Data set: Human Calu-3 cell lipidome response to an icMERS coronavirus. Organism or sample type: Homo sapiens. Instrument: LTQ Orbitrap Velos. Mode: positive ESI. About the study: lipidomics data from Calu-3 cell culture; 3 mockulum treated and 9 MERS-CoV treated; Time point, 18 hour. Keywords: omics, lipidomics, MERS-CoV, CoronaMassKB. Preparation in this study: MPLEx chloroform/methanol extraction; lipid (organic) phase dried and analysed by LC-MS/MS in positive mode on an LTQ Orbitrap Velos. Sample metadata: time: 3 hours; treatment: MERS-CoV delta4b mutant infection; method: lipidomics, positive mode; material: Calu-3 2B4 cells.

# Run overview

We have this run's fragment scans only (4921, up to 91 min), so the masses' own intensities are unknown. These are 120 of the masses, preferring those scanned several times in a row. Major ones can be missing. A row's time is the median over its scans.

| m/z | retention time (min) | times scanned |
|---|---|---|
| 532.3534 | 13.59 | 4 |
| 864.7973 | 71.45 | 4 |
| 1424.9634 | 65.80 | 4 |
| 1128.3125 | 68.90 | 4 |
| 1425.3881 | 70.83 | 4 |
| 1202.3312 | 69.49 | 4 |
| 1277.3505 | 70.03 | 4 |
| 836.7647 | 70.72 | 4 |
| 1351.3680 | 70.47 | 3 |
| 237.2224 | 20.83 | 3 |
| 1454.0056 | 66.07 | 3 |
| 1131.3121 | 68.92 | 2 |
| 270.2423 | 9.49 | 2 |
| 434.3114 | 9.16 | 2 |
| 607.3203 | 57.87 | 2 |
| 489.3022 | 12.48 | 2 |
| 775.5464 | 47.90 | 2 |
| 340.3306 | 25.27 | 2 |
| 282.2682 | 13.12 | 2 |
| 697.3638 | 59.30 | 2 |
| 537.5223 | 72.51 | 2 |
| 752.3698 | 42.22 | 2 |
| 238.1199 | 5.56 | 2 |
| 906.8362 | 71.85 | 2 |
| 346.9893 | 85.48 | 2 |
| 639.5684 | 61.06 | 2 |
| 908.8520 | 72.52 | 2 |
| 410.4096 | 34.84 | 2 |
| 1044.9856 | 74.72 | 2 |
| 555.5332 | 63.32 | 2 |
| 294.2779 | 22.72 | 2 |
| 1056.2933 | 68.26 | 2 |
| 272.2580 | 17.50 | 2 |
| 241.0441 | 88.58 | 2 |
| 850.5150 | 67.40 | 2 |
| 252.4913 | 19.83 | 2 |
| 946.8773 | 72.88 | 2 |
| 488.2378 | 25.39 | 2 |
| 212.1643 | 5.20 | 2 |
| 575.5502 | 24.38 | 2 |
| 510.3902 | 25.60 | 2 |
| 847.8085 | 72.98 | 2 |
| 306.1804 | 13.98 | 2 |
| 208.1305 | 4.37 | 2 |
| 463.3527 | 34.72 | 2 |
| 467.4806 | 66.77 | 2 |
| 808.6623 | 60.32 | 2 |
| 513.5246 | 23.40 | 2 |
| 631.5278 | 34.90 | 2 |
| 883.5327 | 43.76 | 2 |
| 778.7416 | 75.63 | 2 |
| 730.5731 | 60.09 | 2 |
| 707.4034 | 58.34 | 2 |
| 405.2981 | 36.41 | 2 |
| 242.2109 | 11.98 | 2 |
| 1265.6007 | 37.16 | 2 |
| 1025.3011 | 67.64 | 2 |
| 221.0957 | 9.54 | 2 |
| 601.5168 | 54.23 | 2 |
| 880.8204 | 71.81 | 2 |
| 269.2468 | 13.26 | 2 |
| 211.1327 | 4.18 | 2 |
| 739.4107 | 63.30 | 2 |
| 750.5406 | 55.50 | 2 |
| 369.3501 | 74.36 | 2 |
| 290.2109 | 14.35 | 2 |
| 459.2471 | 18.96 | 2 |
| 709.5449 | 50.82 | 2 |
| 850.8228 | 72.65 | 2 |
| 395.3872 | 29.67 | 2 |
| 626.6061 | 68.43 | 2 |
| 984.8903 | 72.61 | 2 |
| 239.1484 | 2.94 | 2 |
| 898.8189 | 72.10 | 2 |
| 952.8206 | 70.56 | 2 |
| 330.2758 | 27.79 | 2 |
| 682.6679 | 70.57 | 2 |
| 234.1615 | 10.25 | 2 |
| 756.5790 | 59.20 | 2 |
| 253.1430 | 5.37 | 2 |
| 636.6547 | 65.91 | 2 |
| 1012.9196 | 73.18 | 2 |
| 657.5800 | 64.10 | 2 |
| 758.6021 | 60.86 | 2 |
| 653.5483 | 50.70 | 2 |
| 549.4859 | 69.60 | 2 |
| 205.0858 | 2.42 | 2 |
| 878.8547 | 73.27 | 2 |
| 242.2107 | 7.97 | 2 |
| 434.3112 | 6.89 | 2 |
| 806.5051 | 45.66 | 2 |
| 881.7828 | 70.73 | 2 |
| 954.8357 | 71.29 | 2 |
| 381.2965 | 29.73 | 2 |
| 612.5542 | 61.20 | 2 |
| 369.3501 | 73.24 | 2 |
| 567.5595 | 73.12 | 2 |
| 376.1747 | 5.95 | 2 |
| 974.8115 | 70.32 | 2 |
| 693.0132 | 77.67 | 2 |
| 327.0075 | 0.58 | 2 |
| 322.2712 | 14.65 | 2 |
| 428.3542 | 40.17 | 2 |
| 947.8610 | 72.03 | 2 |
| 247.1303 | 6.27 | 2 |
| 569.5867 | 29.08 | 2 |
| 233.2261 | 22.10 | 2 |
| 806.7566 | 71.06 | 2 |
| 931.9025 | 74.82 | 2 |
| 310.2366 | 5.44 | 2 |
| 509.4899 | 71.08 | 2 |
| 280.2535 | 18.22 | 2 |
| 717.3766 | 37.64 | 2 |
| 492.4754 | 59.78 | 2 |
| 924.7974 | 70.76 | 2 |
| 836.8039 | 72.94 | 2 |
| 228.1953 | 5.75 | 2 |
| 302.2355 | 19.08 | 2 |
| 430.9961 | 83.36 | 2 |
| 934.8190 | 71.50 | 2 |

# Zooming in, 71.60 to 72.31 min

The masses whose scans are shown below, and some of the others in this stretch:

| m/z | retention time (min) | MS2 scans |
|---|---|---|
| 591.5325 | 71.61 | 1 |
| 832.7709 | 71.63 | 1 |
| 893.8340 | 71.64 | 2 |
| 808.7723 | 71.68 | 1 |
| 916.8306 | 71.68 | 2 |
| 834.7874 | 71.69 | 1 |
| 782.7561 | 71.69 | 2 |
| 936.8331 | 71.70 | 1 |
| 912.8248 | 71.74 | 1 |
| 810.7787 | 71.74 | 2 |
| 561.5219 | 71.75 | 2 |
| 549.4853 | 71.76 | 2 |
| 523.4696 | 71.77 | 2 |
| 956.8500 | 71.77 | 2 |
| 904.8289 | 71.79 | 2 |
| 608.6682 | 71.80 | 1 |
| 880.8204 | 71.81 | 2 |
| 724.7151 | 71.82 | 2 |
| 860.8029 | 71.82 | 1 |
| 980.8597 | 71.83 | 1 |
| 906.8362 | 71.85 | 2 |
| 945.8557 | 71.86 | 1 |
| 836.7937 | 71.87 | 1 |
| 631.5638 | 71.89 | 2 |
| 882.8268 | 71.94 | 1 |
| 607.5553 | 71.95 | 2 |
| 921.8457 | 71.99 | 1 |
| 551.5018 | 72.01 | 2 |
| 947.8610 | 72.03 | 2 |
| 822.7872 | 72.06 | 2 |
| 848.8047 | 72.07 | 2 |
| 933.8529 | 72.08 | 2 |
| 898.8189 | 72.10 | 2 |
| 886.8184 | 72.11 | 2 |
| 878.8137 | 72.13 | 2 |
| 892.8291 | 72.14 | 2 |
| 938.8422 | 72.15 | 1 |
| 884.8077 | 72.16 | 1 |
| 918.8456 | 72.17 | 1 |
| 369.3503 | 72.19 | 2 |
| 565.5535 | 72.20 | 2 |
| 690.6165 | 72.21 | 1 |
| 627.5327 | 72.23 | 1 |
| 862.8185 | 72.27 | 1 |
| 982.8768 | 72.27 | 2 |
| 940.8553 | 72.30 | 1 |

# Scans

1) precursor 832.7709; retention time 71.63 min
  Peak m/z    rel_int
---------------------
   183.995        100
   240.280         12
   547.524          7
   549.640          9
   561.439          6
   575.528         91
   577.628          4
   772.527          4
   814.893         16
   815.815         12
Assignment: Best ion formula, uncertain: C53H102NO5+. A better scan would help confirm this.

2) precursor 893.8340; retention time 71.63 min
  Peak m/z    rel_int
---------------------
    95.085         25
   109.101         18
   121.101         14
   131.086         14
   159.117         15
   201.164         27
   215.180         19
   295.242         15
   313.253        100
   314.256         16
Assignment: Small ions: 159.117 C12H15+, 131.086 C10H11+, 121.101 C9H13+, 109.101 C8H13+, 95.085 C7H11+.

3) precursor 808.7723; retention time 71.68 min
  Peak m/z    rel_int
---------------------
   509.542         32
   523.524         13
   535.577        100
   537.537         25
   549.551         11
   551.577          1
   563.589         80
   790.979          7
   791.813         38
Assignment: Best ion formula, uncertain: C51H102NO5+. A better scan would help confirm this.

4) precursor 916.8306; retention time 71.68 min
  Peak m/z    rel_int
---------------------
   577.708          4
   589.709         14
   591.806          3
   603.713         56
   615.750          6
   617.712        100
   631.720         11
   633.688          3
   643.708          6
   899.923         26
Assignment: Best ion formula, uncertain: C58H110NO6+. A better scan would help confirm this.

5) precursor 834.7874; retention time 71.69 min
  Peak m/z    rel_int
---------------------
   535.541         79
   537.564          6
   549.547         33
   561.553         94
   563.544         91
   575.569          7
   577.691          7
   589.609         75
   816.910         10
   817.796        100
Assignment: Best ion formula, uncertain: C53H104NO5+.

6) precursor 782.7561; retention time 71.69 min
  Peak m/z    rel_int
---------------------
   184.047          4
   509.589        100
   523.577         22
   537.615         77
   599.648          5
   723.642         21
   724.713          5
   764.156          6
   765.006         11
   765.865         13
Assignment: Composition C49H100NO5+; not identified further. A better scan would help confirm this.

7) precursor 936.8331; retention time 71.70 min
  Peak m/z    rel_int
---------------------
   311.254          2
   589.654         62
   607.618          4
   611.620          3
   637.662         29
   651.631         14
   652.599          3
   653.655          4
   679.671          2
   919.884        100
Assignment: Best ion formula, uncertain: C61H110NO5+. A better scan would help confirm this.

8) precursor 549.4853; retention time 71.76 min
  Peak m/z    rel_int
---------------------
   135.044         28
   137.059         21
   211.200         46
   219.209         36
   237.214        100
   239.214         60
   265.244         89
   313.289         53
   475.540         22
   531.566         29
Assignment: Composition C35H65O4+; not identified further. A better scan would help confirm this. Much of the strong signal is not assigned to this ion.

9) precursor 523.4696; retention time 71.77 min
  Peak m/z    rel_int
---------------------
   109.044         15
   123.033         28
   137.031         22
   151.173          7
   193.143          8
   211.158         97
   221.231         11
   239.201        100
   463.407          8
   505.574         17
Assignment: Composition C33H63O4+; not identified further. A better scan would help confirm this.

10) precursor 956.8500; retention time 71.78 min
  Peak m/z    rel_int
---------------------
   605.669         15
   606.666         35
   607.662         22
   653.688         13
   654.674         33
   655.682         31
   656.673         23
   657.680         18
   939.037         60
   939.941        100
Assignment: Best ion formula, uncertain: C61H112NO6+. What was isolated is the M+2 isotope of that ion.

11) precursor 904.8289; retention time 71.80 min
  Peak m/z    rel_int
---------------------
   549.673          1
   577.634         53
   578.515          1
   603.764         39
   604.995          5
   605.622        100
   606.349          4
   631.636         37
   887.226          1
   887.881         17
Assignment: Likely formula C57H106O6 ([M+NH4]+, ion C57H110NO6+).

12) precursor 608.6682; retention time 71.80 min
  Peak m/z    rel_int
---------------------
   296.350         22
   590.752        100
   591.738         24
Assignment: Best ion formula, uncertain: C41H86NO+.

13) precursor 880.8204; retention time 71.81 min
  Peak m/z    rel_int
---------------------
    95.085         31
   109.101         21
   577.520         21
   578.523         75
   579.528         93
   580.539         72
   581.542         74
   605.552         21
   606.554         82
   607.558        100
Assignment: Best ion formula, uncertain: C55H108NO6+. What was isolated is the M+2 isotope of that ion.

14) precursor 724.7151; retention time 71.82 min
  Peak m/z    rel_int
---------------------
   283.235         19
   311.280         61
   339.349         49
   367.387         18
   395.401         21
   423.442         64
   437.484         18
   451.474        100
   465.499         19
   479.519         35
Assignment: Best ion formula, uncertain: C46H94NO4+.

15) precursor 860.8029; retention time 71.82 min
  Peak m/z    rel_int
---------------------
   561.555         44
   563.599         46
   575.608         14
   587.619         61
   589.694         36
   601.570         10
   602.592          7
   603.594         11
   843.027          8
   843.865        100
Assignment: Best ion formula, uncertain: C55H106NO5+. A better scan would help confirm this.

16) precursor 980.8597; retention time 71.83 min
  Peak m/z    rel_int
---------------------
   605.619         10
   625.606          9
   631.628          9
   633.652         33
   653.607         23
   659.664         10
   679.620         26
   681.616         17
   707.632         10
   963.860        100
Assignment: Best ion formula, uncertain: C63H114NO6+. Likely class: Glycerolipids.
Assigned peaks:
- m/z 963.860 C63H113NO5+•
- m/z 707.632 C48H83O3+
- m/z 681.616 C46H81O3+
- m/z 653.607 C41H81O5+

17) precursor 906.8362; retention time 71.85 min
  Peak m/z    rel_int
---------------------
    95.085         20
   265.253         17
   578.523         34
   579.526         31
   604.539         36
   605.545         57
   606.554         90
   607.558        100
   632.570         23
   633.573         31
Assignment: Composition C57H110NO6+; not identified further. What was isolated is the M+2 isotope of that ion.

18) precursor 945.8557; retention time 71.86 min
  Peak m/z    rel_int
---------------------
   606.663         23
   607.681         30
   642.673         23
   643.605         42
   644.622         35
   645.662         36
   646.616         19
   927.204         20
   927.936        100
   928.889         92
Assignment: Best ion formula, uncertain: C59H113N2O6+. Another ion of the same compound would help confirm this.

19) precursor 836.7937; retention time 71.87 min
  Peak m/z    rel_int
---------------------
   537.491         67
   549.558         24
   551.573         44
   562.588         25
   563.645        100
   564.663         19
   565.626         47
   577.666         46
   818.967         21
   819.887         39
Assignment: Best ion formula, uncertain: C53H104NO5+. What was isolated is the M+2 isotope of that ion.

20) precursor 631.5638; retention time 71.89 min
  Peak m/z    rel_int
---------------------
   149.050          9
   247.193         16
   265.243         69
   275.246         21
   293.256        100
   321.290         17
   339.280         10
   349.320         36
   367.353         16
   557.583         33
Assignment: Composition C41H75O4+; not identified further. A better scan would help confirm this. Much of the strong signal is not assigned to this ion.

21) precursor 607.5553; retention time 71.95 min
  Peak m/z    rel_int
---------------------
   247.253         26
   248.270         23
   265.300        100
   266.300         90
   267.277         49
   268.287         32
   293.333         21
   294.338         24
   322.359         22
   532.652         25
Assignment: Best ion formula, uncertain: C39H73O4+. What was isolated is the M+2 isotope of that ion.

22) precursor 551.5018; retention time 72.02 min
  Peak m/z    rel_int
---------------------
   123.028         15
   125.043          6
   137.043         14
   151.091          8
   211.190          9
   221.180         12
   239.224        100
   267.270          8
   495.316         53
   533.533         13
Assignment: Composition C35H67O4+; not identified further. A better scan would help confirm this.

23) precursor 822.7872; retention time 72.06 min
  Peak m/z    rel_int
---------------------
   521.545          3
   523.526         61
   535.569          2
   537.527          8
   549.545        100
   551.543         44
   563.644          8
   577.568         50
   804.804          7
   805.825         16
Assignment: Best ion formula, uncertain: C52H104NO5+. A better scan would help confirm this.

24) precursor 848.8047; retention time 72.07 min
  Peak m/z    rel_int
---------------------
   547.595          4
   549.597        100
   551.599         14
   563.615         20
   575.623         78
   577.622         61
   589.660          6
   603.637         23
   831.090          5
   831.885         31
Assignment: Best ion formula, uncertain: C54H106NO5+. A better scan would help confirm this.

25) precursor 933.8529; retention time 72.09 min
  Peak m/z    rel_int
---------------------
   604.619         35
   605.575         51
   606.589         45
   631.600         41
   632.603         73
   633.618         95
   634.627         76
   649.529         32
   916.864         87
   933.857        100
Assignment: Best ion formula, uncertain: C58H113N2O6+. A better scan would help confirm this.
Assigned peaks:
- m/z 933.857 C58H113N2O6+ (precursor)
- m/z 649.529 C39H71NO6+•
- m/z 633.618 C42H81O3+
- m/z 631.600 C37H79N2O5+

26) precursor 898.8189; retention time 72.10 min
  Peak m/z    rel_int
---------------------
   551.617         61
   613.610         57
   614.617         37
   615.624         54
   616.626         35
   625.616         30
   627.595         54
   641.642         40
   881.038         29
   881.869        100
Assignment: Best ion formula, uncertain: C58H108NO5+. A better scan would help confirm this.

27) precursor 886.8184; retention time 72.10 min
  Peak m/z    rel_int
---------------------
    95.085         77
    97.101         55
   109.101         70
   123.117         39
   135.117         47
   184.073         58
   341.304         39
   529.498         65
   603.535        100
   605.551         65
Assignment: Small ions: 135.117 C10H15+, 123.117 C9H15+, 109.101 C8H13+, 97.101 C7H13+, 95.085 C7H11+.

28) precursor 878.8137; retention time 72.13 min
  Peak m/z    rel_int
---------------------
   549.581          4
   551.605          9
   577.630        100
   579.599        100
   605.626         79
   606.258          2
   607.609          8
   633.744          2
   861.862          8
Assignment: Best ion formula, uncertain: C55H108NO6+.
Assigned peaks:
- m/z 605.626 C41H81O2+
- m/z 577.630 C40H81O+

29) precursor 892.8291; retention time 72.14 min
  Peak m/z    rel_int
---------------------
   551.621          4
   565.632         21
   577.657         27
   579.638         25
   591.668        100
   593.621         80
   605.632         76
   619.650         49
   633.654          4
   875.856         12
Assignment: Best ion formula, uncertain: C56H110NO6+. A better scan would help confirm this.

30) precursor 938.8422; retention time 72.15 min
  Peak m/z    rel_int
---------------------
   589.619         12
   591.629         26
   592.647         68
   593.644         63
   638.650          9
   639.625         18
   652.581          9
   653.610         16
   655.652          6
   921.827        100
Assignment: Best ion formula, uncertain: C61H110NO5+. What was isolated is the M+2 isotope of that ion.

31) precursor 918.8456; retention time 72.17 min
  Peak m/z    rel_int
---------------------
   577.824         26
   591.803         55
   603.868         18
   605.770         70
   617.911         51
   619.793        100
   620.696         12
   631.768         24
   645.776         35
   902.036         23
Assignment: Best ion formula, uncertain: C58H112NO6+.

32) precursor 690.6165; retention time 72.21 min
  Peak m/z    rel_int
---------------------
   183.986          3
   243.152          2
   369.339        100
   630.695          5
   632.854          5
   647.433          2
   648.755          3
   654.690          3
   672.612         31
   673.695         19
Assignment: Best ion formula, uncertain: C47H80NO2+.
Assigned peaks:
- m/z 369.339 C26H43N+•

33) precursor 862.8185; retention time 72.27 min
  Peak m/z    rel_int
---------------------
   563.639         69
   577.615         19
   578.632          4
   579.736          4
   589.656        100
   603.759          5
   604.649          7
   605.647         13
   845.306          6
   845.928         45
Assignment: Best ion formula, uncertain: C55H108NO5+. A better scan would help confirm this.

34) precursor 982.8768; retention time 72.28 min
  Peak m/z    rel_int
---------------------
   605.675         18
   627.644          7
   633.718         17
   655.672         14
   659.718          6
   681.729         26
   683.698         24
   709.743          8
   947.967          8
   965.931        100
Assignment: Best ion formula, uncertain: C63H116NO6+. Much of the strong signal is not assigned to this ion.

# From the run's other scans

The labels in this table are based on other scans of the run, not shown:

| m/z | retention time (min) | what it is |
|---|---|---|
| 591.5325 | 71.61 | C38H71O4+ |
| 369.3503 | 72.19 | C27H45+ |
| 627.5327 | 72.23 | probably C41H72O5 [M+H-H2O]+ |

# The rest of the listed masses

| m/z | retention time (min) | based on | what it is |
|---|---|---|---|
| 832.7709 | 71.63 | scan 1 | tentatively C53H102NO5+ |
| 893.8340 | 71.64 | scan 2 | unassigned |
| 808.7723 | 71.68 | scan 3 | tentatively C51H102NO5+ |
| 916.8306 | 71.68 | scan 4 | tentatively C58H110NO6+ |
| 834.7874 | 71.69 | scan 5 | tentatively C53H104NO5+ |
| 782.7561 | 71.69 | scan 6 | probably C49H100NO5+ |
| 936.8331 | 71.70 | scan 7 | tentatively C61H110NO5+ |
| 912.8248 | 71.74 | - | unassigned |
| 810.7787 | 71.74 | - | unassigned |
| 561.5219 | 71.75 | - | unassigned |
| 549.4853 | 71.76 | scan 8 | probably C35H65O4+ (the spectrum may be mixed) |
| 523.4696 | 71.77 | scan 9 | probably C33H63O4+ |
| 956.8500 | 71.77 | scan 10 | perhaps an isotope peak of C61H112NO6+ |
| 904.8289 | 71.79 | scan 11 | probably C57H106O6 [M+NH4]+ |
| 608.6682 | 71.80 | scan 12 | tentatively C41H86NO+ |
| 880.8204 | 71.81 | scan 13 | perhaps an isotope peak of C55H108NO6+ |
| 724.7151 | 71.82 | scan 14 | tentatively C46H94NO4+ |
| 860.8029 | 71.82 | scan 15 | tentatively C55H106NO5+ |
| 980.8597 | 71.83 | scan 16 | tentatively C63H114NO6+ |
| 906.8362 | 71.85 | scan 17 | perhaps an isotope peak of C57H110NO6+ |
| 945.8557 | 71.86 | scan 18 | tentatively C59H113N2O6+ |
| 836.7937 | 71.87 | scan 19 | perhaps an isotope peak of C53H104NO5+ |
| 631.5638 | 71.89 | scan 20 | probably C41H75O4+ (the spectrum may be mixed) |
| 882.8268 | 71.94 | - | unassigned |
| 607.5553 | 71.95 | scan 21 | perhaps an isotope peak of C39H73O4+ |
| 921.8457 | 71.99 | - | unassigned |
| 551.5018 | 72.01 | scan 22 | probably C35H67O4+ |
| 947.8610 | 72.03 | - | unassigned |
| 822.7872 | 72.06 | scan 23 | tentatively C52H104NO5+ |
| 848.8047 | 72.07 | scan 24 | tentatively C54H106NO5+ |
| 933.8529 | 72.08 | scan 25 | tentatively C58H113N2O6+ |
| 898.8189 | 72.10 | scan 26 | tentatively C58H108NO5+ |
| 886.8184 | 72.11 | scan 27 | unassigned |
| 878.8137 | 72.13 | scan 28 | tentatively C55H108NO6+ |
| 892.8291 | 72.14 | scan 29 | tentatively C56H110NO6+ |
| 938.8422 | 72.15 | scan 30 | perhaps an isotope peak of C61H110NO5+ |
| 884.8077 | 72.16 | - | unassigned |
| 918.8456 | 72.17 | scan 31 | tentatively C58H112NO6+ |
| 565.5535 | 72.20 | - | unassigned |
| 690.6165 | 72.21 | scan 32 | tentatively C47H80NO2+ |
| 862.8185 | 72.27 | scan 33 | tentatively C55H108NO5+ |
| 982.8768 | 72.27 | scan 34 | tentatively C63H116NO6+ (the spectrum may be mixed) |
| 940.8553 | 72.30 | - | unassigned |